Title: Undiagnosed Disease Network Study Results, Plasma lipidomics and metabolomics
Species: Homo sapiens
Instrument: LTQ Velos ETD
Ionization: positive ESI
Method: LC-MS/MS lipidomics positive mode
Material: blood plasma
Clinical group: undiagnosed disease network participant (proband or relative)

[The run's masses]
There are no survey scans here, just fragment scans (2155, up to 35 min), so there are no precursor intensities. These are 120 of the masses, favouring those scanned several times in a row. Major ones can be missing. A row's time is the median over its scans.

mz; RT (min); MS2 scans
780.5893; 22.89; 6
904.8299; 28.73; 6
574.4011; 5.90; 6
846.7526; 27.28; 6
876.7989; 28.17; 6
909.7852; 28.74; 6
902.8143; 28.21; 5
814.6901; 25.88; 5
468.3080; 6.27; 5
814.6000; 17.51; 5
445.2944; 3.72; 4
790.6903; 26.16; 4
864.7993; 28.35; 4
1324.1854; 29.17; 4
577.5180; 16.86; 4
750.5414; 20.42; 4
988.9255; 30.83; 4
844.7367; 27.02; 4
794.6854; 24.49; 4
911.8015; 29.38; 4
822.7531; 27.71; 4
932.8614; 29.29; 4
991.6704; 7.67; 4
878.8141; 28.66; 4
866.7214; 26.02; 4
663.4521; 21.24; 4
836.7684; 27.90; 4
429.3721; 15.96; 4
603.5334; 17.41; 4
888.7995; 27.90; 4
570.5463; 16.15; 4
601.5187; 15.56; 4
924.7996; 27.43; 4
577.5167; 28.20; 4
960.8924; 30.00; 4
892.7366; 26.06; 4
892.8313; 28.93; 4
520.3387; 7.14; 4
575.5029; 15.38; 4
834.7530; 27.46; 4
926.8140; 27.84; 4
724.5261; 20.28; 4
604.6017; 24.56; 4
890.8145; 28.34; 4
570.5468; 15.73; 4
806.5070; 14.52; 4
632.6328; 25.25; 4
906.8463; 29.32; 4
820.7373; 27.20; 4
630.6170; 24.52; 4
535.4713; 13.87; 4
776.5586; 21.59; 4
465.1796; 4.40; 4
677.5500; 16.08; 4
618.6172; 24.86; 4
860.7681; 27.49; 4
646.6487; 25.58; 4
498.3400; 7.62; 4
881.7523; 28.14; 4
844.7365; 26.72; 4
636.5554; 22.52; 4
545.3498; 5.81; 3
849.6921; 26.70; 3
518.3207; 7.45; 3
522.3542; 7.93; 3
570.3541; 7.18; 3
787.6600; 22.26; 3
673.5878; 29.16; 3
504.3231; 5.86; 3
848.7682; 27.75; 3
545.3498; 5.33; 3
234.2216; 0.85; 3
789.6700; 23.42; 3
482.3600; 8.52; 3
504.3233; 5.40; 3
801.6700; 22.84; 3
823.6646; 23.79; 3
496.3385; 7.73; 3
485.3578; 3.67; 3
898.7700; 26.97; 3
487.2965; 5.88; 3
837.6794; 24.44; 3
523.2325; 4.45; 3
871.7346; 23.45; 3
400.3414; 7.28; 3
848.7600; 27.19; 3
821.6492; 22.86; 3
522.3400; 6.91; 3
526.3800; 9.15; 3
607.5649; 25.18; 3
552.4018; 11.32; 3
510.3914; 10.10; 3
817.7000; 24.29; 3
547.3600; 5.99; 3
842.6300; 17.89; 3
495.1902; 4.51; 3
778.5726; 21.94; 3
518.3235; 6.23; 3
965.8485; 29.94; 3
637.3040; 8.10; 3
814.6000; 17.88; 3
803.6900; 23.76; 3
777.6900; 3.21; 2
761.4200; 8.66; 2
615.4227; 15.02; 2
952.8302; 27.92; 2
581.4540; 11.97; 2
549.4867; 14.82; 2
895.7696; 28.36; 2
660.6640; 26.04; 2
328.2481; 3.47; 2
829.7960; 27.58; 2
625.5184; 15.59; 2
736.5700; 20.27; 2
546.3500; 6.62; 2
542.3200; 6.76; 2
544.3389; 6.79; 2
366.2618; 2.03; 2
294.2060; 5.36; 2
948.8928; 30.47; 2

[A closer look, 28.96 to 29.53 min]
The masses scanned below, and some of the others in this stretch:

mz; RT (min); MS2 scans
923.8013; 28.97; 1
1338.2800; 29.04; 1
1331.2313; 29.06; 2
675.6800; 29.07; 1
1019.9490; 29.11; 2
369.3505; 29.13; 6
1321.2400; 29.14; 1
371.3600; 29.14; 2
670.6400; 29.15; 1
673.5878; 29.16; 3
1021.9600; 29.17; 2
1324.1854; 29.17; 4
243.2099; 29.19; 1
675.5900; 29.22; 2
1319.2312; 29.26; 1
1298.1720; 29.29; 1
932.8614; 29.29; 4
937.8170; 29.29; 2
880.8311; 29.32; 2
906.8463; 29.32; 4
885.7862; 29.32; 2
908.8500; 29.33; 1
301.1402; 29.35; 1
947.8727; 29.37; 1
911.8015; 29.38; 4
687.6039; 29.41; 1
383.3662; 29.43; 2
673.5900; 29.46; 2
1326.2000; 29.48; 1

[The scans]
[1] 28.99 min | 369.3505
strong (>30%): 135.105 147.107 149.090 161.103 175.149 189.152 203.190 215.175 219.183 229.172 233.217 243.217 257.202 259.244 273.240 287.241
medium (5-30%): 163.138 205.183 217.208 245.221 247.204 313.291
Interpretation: Best ion formula, uncertain: C27H45+. A better scan would help confirm this. Much of the strong signal is not assigned to this ion.

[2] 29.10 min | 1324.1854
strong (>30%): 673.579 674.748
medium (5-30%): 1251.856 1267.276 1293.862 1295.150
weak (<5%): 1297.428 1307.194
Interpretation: Best ion formula, uncertain: C90H156NaO4+. This ion alone may not settle the call. Much of the strong signal is not assigned to this ion.

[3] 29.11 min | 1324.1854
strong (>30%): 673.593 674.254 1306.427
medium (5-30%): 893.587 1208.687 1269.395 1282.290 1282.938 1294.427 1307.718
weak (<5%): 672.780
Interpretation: Best ion formula, uncertain: C90H156NaO4+. This ion alone may not settle the call. Much of the strong signal is not assigned to this ion.

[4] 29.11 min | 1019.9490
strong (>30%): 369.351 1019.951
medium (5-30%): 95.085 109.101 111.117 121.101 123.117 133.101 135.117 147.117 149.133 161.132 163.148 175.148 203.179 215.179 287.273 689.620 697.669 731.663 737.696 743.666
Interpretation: Ion C72H123O2+, likely [M+H]+ of C72H122O2; structure open. A better scan would help confirm this.
Chance of each structure for C72H122O2 [M+H]+: CC(C)CCCC(C)C1CCC2C3CC=C4CC(CCCCCCCCC=CCCCCCCCC(=O)OC5CCC6(C)C(=CCC7C6CCC6(C)C(C(C)CCCC(C)C)CCC76)C5)CCC4(C)C3CCC12C, p=25%; other, p=75%
Peaks: m/z 95.085 C7H11+; m/z 109.101 C8H13+; m/z 111.117 C8H15+; m/z 121.101 C9H13+; m/z 123.117 C9H15+; m/z 133.101 C10H13+; m/z 135.117 C10H15+; m/z 147.117 C11H15+; m/z 149.133 C11H17+; m/z 161.132 C12H17+; m/z 163.148 C12H19+; m/z 175.148 C13H19+; m/z 203.179 C15H23+; m/z 215.179 C16H23+; m/z 287.273 C21H35+; m/z 369.351 C27H45+; m/z 689.620 C48H81O2+; m/z 737.696 C54H89+; m/z 1019.951 C72H123O2+ (precursor)

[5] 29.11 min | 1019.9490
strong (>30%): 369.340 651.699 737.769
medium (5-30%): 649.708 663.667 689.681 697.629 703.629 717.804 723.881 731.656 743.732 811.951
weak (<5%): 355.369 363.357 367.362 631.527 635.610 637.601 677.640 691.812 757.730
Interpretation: Best ion formula, uncertain: C72H123O2+. A better scan would help confirm this. Much of the strong signal is not assigned to this ion.

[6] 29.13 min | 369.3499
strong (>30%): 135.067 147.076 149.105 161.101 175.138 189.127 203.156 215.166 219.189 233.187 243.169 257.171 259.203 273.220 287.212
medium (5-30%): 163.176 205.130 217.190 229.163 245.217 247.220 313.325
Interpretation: Best ion formula, uncertain: C27H45+. A better scan would help confirm this. Much of the strong signal is not assigned to this ion.

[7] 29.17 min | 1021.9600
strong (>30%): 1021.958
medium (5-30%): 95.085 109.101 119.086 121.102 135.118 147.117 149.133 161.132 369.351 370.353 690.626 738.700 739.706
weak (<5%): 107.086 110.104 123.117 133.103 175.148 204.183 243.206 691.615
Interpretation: Small ions: 161.132 C12H17+, 149.133 C11H17+, 147.117 C11H15+, 123.117 C9H15+, 121.102 C9H13+, 119.086 C9H11+, 109.101 C8H13+, 107.086 C8H11+, 95.085 C7H11+. No formula scored well. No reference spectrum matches.

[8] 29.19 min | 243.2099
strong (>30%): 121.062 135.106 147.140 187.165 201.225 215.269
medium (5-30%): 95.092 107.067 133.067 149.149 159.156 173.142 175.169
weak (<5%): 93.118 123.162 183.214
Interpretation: Composition C18H27+; not identified further. A better scan would help confirm this. Much of the strong signal is not assigned to this ion.

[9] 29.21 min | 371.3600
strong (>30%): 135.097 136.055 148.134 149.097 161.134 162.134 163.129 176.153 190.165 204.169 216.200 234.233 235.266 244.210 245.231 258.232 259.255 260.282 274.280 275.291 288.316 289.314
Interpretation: Small ions: 148.134 C7H18NO2+. No formula scored well. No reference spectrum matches.

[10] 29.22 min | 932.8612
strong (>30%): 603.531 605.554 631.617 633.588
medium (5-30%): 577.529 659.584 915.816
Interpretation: Composition C59H114NO6+; not identified further.

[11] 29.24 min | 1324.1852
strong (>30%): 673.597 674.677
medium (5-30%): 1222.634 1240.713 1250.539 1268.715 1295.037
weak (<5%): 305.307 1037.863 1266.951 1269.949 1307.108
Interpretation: Best ion formula, uncertain: C90H156NaO4+. This ion alone may not settle the call. Much of the strong signal is not assigned to this ion.

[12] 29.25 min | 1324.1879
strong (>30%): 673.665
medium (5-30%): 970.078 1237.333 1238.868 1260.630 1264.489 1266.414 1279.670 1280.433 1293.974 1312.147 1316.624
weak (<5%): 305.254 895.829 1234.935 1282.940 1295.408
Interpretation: Best ion formula, uncertain: C90H156NaO4+. This ion alone may not settle the call. Much of the strong signal is not assigned to this ion.

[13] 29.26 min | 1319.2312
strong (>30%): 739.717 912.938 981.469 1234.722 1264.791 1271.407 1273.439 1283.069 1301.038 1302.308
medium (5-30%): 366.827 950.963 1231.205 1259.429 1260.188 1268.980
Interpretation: Composition C90H160NO4+; not identified further. This ion alone may not settle the call.

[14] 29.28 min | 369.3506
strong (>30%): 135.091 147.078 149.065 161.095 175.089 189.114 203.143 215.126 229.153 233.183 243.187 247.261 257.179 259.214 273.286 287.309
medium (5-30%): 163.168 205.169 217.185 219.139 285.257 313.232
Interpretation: Composition C27H45+; not identified further. A better scan would help confirm this. Much of the strong signal is not assigned to this ion.

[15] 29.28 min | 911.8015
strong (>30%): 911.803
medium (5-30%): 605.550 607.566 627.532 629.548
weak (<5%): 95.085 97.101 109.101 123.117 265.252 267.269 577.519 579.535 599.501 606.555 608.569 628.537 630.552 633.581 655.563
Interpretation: Ion C57H108NaO6+, likely [M+Na]+ of C57H108O6; structure open. Class: Glycerolipids.
Peaks: m/z 95.085 C7H11+; m/z 109.101 C8H13+; m/z 265.252 C18H33O+; m/z 267.269 C18H35O+; m/z 579.535 C37H71O4+; m/z 599.501 C37H68NaO4+; m/z 607.566 C39H75O4+; m/z 627.532 C39H72NaO4+; m/z 655.563 C41H76NaO4+; m/z 911.803 C57H108NaO6+ (precursor)

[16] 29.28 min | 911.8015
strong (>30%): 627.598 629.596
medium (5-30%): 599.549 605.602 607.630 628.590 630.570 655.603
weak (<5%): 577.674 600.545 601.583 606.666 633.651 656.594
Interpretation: Composition C57H108NaO6+; not identified further. A better scan would help confirm this.

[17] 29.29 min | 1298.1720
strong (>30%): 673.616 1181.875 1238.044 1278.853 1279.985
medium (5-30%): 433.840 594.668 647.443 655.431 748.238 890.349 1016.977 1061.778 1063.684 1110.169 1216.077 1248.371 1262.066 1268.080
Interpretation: Best ion formula, uncertain: C90H153O4+. This ion alone may not settle the call.

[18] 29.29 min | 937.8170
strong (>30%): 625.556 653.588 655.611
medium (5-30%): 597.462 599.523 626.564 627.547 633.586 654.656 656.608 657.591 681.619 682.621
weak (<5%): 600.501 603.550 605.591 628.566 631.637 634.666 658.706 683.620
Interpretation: Composition C59H110NaO6+; not identified further. Class: Glycerolipids. A better scan would help confirm this.
Peaks: m/z 599.523 C36H71O6+; m/z 603.550 C41H72NaO+; m/z 625.556 C42H73O3+; m/z 626.564 C42H74O3+•; m/z 653.588 C44H77O3+; m/z 681.619 C46H81O3+

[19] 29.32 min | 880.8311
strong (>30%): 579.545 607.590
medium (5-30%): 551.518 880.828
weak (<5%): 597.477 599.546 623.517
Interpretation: Composition C55H110NO6+; not identified further.

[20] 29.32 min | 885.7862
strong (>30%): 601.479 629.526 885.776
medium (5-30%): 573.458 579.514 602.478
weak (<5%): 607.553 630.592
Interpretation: Best ion formula, uncertain: C55H106NaO6+.
Peaks: m/z 601.479 C36H66NaO5+

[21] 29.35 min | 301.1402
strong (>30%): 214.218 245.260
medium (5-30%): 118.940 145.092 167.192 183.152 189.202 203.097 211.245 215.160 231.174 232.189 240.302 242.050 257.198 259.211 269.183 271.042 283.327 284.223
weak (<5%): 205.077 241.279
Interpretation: Best ion formula, uncertain: C16H22NaO4+. A better scan would help confirm this. Much of the strong signal is not assigned to this ion.

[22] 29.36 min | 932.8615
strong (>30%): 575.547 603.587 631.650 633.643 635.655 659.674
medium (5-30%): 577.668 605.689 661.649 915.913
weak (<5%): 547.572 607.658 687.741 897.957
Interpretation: Best ion formula, uncertain: C59H114NO6+.

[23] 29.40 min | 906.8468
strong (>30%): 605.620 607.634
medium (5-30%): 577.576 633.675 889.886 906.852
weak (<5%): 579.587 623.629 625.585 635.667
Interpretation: Elutes with scan 15, and the two masses fit one molecule, C57H108O6, as [M+Na]+ there and [M+NH4]+ here. The ion is then C57H112NO6+.

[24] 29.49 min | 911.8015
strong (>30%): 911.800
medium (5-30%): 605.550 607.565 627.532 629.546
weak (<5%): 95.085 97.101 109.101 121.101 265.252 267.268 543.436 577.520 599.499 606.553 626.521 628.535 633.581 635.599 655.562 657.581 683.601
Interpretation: Ion C57H108NaO6+, likely [M+Na]+ of C57H108O6; structure open. Class: Glycerolipids.
Peaks: m/z 95.085 C7H11+; m/z 97.101 C7H13+; m/z 109.101 C8H13+; m/z 121.101 C9H13+; m/z 265.252 C18H33O+; m/z 267.268 C18H35O+; m/z 543.436 C33H60NaO4+; m/z 577.520 C37H69O4+; m/z 599.499 C37H68NaO4+; m/z 627.532 C39H72NaO4+; m/z 629.546 C39H74NaO4+; m/z 635.599 C41H79O4+; m/z 655.562 C41H76NaO4+; m/z 911.800 C57H108NaO6+ (precursor)

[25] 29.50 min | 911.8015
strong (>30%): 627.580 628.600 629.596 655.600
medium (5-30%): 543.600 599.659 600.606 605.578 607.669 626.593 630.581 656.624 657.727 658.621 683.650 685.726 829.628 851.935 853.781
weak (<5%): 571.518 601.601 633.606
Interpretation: Composition C57H108NaO6+; not identified further. A better scan would help confirm this.

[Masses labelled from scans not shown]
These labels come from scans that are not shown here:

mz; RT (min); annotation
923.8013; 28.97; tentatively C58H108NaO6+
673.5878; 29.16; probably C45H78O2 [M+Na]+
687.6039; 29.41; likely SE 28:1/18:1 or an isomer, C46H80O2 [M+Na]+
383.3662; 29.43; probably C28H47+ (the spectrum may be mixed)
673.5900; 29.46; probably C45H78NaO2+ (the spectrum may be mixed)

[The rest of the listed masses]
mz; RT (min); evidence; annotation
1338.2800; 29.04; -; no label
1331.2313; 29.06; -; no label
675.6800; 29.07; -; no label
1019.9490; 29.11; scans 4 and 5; probably C72H122O2 [M+H]+
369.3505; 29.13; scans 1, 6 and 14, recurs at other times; tentatively C27H45+ (the spectrum may be mixed) (perhaps background, or a peak's tail)
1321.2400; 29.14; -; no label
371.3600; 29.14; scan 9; no label
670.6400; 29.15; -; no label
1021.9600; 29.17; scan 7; no label
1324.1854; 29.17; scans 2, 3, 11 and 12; tentatively C90H156NaO4+ (the spectrum may be mixed)
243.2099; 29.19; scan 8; probably C18H27+ (the spectrum may be mixed)
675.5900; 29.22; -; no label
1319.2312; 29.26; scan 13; probably C90H160NO4+
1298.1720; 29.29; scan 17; tentatively C90H153O4+
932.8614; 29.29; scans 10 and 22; probably C59H114NO6+
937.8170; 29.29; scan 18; probably C59H110NaO6+
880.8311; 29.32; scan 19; probably C55H110NO6+
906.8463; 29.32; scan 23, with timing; probably [M+NH4]+ of the molecule that gives 911.8015 (C57H108O6)
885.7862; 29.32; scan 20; tentatively C55H106NaO6+
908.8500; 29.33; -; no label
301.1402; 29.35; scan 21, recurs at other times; tentatively C16H22NaO4+ (the spectrum may be mixed) (perhaps background, or a peak's tail)
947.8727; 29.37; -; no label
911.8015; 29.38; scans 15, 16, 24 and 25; probably C57H108O6 [M+Na]+
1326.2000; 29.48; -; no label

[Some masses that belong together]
- At 29.38 min, 2 masses probably come from one molecule, C57H108O6: 911.8015 [M+Na]+ and 906.8463 [M+NH4]+.